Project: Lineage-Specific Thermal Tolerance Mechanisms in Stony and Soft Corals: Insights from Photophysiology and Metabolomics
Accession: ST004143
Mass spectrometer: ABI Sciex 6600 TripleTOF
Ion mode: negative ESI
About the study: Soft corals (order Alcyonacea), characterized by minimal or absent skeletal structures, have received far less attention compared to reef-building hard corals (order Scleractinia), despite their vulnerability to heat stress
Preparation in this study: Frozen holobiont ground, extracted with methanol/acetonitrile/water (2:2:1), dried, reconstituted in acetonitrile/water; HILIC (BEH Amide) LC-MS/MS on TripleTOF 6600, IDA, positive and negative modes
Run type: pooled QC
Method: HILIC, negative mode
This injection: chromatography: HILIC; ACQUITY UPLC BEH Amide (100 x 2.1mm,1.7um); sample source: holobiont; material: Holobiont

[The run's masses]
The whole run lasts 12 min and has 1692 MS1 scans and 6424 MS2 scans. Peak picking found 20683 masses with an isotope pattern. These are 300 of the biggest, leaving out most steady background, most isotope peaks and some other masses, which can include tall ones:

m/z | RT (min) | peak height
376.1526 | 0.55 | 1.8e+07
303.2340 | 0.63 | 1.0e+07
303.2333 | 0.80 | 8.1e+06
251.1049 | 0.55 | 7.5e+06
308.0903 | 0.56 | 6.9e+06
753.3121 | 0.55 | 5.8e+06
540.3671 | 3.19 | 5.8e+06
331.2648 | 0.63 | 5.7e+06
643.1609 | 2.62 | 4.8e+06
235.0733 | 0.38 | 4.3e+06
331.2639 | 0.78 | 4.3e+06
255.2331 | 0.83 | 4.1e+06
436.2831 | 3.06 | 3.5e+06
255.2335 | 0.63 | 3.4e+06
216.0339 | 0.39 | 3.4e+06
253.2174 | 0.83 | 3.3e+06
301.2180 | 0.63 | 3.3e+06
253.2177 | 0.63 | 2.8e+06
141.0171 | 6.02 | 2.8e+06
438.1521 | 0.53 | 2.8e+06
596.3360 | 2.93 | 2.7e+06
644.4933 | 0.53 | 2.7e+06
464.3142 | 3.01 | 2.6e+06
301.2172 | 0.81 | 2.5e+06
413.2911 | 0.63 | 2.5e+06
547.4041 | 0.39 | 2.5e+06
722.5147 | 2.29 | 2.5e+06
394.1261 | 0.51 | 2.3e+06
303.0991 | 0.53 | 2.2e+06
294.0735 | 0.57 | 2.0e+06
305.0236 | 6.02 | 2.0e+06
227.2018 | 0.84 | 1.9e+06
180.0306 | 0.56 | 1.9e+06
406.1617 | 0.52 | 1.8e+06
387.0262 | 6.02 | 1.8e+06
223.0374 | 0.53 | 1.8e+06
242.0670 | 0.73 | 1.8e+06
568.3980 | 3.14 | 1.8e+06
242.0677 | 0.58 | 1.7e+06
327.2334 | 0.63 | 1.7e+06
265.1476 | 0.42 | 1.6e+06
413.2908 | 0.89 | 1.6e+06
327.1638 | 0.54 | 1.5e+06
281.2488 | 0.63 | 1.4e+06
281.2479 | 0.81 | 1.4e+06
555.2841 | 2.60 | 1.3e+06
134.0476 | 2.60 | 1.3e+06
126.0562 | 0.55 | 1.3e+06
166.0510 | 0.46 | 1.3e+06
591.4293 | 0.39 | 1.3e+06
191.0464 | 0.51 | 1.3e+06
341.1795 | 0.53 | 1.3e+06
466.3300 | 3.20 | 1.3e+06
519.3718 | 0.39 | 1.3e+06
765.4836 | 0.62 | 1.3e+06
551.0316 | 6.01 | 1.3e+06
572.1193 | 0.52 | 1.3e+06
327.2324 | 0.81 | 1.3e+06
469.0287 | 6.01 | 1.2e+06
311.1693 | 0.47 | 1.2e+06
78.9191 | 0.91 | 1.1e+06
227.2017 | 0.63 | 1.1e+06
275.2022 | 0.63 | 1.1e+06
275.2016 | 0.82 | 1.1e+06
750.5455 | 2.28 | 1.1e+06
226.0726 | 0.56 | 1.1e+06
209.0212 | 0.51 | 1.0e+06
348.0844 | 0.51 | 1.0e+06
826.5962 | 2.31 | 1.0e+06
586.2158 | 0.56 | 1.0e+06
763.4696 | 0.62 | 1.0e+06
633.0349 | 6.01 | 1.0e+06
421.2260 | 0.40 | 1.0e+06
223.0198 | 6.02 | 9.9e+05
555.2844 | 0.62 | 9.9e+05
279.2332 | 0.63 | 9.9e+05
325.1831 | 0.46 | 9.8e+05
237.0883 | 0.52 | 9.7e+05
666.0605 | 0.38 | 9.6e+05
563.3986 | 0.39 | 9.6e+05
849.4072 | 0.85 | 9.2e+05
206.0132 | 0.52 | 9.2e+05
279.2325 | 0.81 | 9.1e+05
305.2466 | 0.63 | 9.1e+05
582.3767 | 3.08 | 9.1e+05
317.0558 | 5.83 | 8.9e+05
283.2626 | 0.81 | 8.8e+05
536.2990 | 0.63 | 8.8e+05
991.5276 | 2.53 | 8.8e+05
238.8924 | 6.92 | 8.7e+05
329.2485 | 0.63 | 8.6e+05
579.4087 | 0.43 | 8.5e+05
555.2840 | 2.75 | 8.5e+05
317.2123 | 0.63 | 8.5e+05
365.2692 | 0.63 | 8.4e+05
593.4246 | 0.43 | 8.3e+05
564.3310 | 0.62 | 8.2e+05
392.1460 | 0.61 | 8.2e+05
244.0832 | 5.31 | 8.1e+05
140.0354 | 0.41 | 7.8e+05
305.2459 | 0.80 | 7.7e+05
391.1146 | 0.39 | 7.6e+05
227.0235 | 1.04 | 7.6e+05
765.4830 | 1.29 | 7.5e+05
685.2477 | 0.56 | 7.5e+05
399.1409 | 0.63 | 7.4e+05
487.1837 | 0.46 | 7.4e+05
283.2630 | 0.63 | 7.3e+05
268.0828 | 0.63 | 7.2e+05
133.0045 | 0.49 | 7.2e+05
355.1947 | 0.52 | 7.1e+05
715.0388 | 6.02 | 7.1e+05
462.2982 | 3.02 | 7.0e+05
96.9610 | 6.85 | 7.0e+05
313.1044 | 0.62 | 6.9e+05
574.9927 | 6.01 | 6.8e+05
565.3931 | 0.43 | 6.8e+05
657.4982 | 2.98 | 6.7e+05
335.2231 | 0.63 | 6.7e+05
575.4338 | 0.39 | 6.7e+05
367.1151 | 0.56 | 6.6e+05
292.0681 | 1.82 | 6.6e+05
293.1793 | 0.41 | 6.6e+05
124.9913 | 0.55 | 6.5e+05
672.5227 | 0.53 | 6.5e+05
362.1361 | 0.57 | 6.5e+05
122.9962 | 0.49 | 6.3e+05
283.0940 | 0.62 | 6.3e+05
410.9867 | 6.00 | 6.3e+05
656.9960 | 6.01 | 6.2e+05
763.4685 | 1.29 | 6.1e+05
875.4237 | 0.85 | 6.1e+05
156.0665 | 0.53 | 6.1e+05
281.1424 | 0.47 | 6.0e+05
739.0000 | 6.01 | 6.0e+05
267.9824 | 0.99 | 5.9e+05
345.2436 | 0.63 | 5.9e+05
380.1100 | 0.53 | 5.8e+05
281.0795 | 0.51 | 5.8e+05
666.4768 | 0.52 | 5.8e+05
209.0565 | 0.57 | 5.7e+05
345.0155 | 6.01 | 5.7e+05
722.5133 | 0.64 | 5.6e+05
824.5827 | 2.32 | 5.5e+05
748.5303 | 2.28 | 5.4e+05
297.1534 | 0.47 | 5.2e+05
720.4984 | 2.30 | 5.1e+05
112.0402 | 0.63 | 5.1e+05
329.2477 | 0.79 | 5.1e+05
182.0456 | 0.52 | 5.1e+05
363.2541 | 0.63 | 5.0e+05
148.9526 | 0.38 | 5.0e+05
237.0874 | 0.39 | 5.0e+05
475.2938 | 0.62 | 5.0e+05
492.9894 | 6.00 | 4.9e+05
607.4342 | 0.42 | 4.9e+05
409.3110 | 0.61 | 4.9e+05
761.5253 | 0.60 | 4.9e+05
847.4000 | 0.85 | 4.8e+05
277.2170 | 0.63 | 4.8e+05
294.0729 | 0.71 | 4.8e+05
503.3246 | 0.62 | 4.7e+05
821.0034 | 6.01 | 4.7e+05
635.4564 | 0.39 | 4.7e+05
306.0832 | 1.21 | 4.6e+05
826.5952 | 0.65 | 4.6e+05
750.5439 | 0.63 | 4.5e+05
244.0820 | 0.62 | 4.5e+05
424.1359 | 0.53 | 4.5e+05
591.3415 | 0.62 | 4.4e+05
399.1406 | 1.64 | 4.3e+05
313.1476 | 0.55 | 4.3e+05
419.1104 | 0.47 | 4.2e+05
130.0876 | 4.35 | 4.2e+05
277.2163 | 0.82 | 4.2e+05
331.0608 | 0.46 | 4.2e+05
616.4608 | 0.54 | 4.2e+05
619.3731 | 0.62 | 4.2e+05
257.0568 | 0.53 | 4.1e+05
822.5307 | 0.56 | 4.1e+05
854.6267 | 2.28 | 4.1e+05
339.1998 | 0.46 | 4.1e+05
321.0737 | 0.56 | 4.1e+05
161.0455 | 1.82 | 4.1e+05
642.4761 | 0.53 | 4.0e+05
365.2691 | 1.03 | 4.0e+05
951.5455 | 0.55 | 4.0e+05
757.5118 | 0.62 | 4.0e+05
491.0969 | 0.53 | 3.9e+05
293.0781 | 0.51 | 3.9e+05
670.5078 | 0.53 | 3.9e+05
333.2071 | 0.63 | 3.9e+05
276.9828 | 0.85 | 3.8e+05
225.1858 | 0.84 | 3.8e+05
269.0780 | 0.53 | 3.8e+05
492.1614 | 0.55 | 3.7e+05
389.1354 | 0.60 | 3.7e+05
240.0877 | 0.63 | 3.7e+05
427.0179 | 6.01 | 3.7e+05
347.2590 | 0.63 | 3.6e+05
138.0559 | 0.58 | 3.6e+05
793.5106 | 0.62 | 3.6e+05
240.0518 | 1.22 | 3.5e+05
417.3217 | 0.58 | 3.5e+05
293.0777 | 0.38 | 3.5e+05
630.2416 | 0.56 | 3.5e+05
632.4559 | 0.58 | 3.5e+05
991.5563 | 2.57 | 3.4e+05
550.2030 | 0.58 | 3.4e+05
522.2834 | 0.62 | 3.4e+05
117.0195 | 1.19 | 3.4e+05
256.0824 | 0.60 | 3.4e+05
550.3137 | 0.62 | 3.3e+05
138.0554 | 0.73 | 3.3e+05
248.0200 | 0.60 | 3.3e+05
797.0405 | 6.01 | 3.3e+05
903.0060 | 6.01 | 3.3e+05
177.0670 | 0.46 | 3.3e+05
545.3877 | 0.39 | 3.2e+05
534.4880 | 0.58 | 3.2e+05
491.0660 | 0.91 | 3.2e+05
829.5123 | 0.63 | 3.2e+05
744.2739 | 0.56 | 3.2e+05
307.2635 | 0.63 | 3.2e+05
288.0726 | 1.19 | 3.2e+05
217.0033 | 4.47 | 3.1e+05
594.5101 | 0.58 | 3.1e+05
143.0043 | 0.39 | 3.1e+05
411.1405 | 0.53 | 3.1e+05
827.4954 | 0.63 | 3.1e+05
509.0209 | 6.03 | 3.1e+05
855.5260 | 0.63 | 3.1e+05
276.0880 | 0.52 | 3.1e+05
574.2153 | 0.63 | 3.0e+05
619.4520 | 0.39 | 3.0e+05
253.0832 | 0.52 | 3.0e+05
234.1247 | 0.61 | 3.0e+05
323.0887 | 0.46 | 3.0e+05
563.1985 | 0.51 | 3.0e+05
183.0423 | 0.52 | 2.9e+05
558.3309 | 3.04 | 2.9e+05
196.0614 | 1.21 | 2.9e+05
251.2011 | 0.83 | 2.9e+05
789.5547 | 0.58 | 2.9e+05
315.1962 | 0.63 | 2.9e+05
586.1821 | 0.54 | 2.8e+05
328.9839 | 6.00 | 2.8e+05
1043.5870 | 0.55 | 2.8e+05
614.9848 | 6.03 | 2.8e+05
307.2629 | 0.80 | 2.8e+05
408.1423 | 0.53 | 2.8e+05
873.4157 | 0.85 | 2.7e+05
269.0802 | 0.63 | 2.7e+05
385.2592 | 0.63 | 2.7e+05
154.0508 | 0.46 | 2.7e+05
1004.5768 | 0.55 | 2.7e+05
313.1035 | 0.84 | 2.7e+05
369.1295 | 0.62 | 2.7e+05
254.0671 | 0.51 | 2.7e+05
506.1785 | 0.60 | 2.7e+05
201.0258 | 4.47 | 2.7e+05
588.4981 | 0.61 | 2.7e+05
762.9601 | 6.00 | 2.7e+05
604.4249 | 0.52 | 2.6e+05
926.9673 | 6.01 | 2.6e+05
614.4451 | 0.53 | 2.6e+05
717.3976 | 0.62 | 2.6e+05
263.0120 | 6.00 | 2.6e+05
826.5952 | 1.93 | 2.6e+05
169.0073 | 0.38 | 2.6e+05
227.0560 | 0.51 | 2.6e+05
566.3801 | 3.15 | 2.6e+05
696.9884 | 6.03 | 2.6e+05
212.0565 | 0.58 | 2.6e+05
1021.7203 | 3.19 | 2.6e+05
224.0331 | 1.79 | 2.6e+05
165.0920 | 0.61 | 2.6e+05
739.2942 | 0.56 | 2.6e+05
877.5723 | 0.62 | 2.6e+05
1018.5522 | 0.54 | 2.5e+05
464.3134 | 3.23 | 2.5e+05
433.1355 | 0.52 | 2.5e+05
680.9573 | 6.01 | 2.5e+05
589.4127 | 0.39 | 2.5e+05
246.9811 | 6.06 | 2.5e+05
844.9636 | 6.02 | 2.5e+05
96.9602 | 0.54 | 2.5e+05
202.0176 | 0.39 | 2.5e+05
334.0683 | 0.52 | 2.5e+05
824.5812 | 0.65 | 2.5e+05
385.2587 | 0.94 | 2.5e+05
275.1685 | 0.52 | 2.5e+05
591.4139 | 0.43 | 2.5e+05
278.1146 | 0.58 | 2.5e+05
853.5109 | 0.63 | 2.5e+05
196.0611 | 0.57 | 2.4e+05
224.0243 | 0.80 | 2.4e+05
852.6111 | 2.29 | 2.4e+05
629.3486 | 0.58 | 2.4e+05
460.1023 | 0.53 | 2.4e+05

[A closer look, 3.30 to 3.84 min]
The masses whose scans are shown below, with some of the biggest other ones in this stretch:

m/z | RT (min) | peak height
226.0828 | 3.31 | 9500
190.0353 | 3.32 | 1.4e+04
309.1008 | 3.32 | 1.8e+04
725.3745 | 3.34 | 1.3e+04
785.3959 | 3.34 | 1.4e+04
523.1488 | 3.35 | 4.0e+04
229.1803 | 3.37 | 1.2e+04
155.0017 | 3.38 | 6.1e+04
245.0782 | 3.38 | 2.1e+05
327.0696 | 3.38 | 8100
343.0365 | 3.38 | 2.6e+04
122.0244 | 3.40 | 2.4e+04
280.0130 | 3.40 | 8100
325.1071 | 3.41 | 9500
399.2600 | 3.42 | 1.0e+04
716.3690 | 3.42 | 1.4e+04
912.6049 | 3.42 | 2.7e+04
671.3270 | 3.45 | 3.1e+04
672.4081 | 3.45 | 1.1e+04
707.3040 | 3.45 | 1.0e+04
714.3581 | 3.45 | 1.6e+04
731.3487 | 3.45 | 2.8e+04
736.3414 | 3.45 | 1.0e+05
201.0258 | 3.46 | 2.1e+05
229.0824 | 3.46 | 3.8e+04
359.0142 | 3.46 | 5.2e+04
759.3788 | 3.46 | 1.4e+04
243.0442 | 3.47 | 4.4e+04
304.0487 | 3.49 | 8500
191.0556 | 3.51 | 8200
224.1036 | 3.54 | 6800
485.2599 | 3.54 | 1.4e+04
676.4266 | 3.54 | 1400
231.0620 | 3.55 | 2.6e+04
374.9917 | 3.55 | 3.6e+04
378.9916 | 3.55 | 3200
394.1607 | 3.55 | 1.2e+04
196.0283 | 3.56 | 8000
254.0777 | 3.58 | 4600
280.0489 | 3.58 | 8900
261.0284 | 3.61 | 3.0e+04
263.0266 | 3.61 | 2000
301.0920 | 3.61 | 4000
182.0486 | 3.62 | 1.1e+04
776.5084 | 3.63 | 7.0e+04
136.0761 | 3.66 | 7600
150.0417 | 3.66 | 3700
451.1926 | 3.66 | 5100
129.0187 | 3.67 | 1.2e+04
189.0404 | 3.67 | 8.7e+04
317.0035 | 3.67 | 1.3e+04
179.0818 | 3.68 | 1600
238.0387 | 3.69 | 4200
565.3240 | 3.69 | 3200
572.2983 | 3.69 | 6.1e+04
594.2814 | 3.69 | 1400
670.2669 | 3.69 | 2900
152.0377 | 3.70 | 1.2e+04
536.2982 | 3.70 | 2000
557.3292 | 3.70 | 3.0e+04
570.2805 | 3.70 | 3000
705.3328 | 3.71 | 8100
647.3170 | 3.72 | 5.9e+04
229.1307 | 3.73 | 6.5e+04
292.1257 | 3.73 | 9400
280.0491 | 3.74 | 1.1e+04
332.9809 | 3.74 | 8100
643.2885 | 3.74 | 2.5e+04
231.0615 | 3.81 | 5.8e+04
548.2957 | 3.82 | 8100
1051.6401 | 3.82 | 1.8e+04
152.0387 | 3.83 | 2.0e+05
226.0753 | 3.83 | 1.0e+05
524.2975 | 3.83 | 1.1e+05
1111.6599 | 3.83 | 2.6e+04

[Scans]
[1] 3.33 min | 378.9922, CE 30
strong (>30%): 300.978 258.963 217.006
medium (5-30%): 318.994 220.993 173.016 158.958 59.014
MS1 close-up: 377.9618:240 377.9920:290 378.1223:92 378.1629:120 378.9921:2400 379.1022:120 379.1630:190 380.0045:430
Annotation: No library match. Candidate ion formulas, none certain: C13H13Cl2N2O5S- 0.09. Low-mass fragments fit 59.014 C2H3O2-.

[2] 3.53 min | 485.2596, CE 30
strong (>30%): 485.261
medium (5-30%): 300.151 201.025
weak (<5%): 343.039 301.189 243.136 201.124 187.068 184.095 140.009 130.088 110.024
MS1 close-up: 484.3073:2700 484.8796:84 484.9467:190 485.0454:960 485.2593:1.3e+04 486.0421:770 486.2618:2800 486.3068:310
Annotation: Tentative composition C22H37N4O8-. Confidence 0.50.
Peak assignments: 110.024 C5H4NO2- | 130.088 C6H12NO2- | 140.009 C4H2N3O3- | 184.095 C4H14N3O5- | 201.025 C5H5N4O5- | 201.124 C9H17N2O3- | 485.261 precursor

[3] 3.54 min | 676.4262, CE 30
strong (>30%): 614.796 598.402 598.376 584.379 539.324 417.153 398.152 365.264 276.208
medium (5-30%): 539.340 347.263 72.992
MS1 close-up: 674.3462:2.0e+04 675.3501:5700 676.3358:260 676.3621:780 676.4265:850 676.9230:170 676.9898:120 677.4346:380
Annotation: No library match. Formula: undetermined. Neutral losses: C6H6 to 598.376. Low-mass fragments fit 72.992 C2HO3-. The spectrum may be mixed.

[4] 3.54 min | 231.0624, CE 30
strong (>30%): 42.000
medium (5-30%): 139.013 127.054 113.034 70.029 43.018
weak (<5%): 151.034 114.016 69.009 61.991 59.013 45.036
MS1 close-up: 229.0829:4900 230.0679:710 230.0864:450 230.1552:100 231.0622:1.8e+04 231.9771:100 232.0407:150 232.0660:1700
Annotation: Likely formula C8H12N2O6 ([M-H]-, ion C8H11N2O6-). Confidence 0.78.
Peak assignments: 42.000 CNO- | 43.018 C2H3O- | 59.013 C2H3O2- | 70.029 C3H4NO- | 139.013 C5H3N2O3- (C3H8O3 lost)

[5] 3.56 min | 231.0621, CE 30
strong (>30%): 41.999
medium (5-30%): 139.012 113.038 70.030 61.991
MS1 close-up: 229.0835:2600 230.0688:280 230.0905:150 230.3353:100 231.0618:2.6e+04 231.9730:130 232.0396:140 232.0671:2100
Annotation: Tentative composition C8H11N2O6-. This scan alone may not settle the call. Confidence 0.82.
Peak assignments: 41.999 CNO- | 70.030 C3H4NO-

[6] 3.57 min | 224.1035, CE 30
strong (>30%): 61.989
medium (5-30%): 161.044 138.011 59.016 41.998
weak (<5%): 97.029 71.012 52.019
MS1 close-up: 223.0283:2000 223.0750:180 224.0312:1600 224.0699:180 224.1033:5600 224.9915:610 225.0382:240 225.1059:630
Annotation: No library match. Candidate ion formulas, none certain: C10H14N3O3- 0.77. Assuming C10H14N3O3-: fragment formulas: 97.029 C5H5O2-, 41.998 CNO-.

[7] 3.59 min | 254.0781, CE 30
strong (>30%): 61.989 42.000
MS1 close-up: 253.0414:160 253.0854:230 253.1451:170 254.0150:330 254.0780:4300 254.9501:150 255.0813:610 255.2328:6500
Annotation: Tentative composition C10H12N3O5-. Confidence 0.62.
Peak assignments: 42.000 CNO-

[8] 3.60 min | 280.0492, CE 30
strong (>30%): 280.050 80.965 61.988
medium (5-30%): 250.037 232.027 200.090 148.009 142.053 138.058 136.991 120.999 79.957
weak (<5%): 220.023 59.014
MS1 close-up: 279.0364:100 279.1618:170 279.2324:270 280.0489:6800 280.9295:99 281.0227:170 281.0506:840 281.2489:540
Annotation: Tentative composition C9H14NO7S-. Confidence 0.85.
Peak assignments: 59.014 C2H3O2- | 80.965 HO3S- | 136.991 C3H5O4S- | 232.027 C8H10NO5S- (CH4O2 lost) | 250.037 C8H12NO6S- (CH2O lost) | 280.050 precursor

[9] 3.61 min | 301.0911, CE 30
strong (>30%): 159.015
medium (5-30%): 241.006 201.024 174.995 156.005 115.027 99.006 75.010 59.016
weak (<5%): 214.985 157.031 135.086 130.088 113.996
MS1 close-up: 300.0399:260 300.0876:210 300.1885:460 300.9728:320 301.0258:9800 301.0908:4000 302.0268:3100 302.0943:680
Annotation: Tentative composition C13H17O8-. This scan alone may not settle the call. Confidence 0.79. The spectrum may be mixed.
Peak assignments: 75.010 C2H3O3-

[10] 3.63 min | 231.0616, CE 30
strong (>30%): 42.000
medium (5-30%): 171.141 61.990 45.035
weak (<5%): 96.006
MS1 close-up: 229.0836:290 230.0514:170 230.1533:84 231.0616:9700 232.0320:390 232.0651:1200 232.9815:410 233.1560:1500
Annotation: Tentative composition C8H11N2O6-. This scan alone may not settle the call. Confidence 0.82.
Peak assignments: 42.000 CNO- | 45.035 C2H5O-

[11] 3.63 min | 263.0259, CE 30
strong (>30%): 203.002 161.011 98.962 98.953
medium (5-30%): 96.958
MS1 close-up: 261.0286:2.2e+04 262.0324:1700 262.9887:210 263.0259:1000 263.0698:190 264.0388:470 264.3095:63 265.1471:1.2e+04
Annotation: The ion is C6H13O9S-. What was isolated is the M+2 isotope of that ion.

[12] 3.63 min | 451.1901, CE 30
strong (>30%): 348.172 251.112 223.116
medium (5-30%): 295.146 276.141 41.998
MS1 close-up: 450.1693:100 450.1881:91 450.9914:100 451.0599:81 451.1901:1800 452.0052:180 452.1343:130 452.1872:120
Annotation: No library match. Candidate ion formulas, none certain: C22H31N2O6S- 0.14.

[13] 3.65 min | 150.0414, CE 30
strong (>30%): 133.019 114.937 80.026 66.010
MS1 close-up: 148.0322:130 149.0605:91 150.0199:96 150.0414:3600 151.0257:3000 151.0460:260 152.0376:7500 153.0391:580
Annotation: [M-H]- of C5H5N5O; best candidate, uncertain: guanine, Nc1nc(O)c2[nH]cnc2n1. Confidence 0.54.
Peak assignments: 80.026 C3H2N3- (C2H2N2O lost)
Chance of each structure for C5H5N5O [M-H]-: guanine, Nc1nc(O)c2[nH]cnc2n1 (0.54) | 6-amino-1,4-dihydroimidazo[4,5-b]pyrazin-5-one, Nc1nc2[nH]cnc2[nH]c1=O (0.04) | 6-amino-9H-purin-1-ium-1-olate, Nc1c2nc[nH]c2nc[n+]1[O-] (0.03) | none of these (0.39)

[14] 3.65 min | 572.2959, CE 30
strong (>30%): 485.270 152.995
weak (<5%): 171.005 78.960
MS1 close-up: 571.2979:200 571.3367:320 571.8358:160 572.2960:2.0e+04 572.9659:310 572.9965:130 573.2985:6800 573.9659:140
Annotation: Tentatively the lipid LPS 22:4 (C28H48NO9P, [M-H]-). Confidence 0.55.
Peak assignments: 152.995 C3H6O5P- | 171.005 C3H8O6P-

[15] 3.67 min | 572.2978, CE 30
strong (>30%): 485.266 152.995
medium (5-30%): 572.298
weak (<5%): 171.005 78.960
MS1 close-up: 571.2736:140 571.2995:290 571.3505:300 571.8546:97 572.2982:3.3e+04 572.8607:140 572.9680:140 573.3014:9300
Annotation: Tentatively the lipid LPS 22:4 (C28H48NO9P, [M-H]-). Confidence 0.55.
Peak assignments: 152.995 C3H6O5P- | 485.266 C25H42O7P- (C3H5NO2 lost) | 572.298 precursor

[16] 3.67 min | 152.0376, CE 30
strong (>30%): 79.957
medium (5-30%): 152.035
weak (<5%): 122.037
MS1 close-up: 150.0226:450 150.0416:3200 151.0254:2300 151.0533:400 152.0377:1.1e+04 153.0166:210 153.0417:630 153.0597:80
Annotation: Tentative composition C4H10NO3S-. Confidence 0.68.

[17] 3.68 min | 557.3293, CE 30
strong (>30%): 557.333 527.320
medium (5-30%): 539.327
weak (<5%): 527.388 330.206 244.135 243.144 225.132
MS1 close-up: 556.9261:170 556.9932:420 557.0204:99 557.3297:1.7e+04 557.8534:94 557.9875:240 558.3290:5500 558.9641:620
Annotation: Likely formula C25H46N6O8 ([M-H]-, ion C25H45N6O8-). This scan alone may not settle the call. Confidence 0.75.
Peak assignments: 527.320 C24H43N6O7- (CH2O lost) | 557.333 precursor

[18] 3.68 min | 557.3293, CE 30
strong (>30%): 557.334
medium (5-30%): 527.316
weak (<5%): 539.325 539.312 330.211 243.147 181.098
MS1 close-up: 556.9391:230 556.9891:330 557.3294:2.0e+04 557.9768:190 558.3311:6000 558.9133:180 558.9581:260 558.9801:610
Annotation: Likely formula C25H46N6O8 ([M-H]-, ion C25H45N6O8-). This scan alone may not settle the call. Confidence 0.75.
Peak assignments: 243.147 C10H19N4O3- | 527.316 C24H43N6O7- (CH2O lost) | 557.334 precursor

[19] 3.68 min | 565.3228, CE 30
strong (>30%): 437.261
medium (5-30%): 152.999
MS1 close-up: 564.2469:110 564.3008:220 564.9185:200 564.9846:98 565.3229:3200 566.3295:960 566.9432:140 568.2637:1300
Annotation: Tentative composition C27H49O12-. This ion alone may not settle the call.

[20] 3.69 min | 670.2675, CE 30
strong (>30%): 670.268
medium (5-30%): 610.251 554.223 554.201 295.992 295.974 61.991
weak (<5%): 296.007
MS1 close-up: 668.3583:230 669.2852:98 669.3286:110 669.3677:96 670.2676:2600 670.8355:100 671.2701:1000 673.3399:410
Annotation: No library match. Candidate ion formulas, none certain: C24H49NO18P- 0.19.

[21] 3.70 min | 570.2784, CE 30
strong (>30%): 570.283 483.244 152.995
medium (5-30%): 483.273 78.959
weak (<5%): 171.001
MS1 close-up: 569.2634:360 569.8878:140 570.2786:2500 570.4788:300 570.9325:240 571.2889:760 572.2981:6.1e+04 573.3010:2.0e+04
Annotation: Probably LPS 22:5, C28H46NO9P, as [M-H]-.

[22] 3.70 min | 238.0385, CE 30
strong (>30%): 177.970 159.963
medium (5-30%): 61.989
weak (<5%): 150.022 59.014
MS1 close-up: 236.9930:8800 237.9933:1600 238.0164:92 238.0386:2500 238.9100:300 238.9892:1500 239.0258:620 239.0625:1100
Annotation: Likely inorganic or metal-containing ion. This scan alone may not settle the call. Confidence 0.78.

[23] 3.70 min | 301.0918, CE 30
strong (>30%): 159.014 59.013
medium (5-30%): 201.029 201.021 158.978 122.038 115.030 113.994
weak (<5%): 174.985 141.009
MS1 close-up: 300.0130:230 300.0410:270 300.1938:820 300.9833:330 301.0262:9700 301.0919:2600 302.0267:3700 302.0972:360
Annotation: Tentative composition C13H17O8-. This scan alone may not settle the call. Confidence 0.79. The spectrum may be mixed.
Peak assignments: 59.013 C2H3O2-

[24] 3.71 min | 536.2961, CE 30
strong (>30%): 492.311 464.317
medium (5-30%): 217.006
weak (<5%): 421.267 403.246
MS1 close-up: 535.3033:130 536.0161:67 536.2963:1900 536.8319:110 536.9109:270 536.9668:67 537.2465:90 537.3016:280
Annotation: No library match. Candidate ion formulas, none certain: C25H47NO9P- 0.25.

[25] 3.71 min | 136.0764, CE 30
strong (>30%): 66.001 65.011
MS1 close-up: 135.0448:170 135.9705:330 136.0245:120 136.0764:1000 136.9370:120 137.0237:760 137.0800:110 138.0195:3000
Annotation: Tentative composition C8H10NO-. This scan alone may not settle the call. Some main peaks are unassigned, so the spectrum may be mixed.

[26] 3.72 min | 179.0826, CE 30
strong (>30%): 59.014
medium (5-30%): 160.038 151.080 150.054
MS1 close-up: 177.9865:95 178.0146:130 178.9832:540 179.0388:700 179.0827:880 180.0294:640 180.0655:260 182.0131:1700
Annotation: Likely formula C9H12N2O2 ([M-H]-, ion C9H11N2O2-). This scan alone may not settle the call. Confidence 0.85. The spectrum may be mixed.
Peak assignments: 59.014 C2H3O2-
Chance of each structure for C9H12N2O2 [M-H]-: 5-Hydroxykynurenamine, NCCC(=O)c1cc(O)ccc1N (0.21) | 3-Hydroxykynurenamine, NCCC(=O)c1cccc(O)c1N (0.10) | none of these (0.69)

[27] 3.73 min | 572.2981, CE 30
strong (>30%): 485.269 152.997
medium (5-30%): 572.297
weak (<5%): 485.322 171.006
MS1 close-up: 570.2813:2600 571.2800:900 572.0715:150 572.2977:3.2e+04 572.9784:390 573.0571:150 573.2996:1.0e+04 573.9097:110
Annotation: Tentatively the lipid LPS 22:4 (C28H48NO9P, [M-H]-). Confidence 0.55.
Peak assignments: 152.997 C3H6O5P- | 485.269 C25H42O7P- (C3H5NO2 lost) | 572.297 precursor

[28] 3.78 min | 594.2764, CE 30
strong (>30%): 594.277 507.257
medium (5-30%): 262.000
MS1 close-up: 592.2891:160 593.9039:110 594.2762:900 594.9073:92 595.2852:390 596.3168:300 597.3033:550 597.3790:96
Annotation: Elutes with scan 14, and together they fit one molecule, C28H48NO9P, as [M-H]- there and [M+Na-2H]- here. The ion is then C28H46NNaO9P-.

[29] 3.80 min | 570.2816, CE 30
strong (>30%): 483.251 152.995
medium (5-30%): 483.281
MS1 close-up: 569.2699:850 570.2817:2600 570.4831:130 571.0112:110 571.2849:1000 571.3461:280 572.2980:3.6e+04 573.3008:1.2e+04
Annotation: Tentatively the lipid LPS 22:5 (C28H46NO9P, [M-H]-). Confidence 0.54.
Peak assignments: 152.995 C3H6O5P- | 483.251 C25H40O7P- (C3H5NO2 lost)

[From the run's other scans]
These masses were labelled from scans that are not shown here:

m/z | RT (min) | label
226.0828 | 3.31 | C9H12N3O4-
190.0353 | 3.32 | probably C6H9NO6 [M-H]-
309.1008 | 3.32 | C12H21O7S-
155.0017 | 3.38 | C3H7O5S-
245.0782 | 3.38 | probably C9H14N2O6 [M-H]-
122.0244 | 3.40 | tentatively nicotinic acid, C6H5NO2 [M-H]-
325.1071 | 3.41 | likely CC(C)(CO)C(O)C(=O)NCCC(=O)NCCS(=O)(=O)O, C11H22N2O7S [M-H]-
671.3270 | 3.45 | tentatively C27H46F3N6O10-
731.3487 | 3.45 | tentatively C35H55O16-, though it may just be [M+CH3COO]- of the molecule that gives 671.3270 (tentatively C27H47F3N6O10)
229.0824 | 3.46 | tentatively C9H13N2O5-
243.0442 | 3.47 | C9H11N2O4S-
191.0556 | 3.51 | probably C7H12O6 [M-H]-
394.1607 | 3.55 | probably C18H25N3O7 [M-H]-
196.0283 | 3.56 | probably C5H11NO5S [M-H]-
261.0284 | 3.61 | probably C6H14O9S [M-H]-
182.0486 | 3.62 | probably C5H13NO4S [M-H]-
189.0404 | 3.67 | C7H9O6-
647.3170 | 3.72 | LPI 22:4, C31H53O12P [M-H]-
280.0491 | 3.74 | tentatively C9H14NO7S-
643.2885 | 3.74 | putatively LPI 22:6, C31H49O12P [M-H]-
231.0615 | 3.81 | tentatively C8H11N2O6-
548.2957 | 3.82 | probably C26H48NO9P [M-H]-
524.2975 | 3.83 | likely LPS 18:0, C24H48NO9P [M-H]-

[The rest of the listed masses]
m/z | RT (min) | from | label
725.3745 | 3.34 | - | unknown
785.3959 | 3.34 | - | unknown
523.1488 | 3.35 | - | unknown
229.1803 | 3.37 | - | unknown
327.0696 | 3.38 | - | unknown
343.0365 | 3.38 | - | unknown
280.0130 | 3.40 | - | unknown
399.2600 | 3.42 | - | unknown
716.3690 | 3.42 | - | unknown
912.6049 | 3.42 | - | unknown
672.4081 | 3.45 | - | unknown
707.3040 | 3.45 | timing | probably [M+Cl]- of the molecule that gives 671.3270 (tentatively C27H47F3N6O10)
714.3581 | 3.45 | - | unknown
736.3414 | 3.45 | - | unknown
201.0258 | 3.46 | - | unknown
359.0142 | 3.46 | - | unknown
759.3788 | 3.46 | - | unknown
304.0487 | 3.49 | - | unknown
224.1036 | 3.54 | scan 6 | unknown
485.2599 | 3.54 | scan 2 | tentatively C22H37N4O8-
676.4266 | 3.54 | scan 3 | unknown
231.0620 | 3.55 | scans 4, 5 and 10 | probably C8H12N2O6 [M-H]-
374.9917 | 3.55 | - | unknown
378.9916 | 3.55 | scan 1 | unknown
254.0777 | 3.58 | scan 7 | tentatively C10H12N3O5-
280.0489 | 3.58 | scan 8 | tentatively C9H14NO7S-
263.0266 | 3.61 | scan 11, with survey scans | probably an isotope peak of 261.0284
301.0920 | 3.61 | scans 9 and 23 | tentatively C13H17O8- (the spectrum may be mixed)
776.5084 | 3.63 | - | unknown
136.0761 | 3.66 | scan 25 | tentatively C8H10NO- (the spectrum may be mixed)
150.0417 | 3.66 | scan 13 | tentatively guanine, C5H5N5O [M-H]-
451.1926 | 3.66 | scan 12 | unknown
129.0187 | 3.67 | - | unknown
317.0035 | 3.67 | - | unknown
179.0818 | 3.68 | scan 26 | probably C9H12N2O2 [M-H]- (the spectrum may be mixed)
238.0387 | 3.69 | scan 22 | probably an inorganic or metal-containing ion
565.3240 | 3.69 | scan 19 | tentatively C27H49O12-
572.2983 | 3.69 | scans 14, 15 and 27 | tentatively LPS 22:4, C28H48NO9P [M-H]-
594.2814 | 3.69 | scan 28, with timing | probably [M+Na-2H]- of the molecule that gives 572.2983 (tentatively LPS 22:4)
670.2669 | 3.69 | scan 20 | unknown
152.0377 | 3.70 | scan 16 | tentatively C4H10NO3S-
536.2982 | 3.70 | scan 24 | unknown
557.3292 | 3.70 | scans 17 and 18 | probably C25H46N6O8 [M-H]-
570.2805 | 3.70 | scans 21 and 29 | likely LPS 22:5, C28H46NO9P [M-H]-
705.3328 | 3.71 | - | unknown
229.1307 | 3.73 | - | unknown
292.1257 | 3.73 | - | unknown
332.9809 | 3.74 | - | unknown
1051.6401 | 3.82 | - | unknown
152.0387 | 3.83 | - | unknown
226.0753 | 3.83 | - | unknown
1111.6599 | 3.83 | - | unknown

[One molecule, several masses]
- At 3.45 min, 2 masses probably come from one molecule, C27H47F3N6O10: 671.3270 [M-H]- and 707.3040 [M+Cl]-.
- At 3.69 min, 2 masses probably come from one molecule, tentatively LPS 22:4 (C28H48NO9P): 572.2983 [M-H]- and 594.2814 [M+Na-2H]-.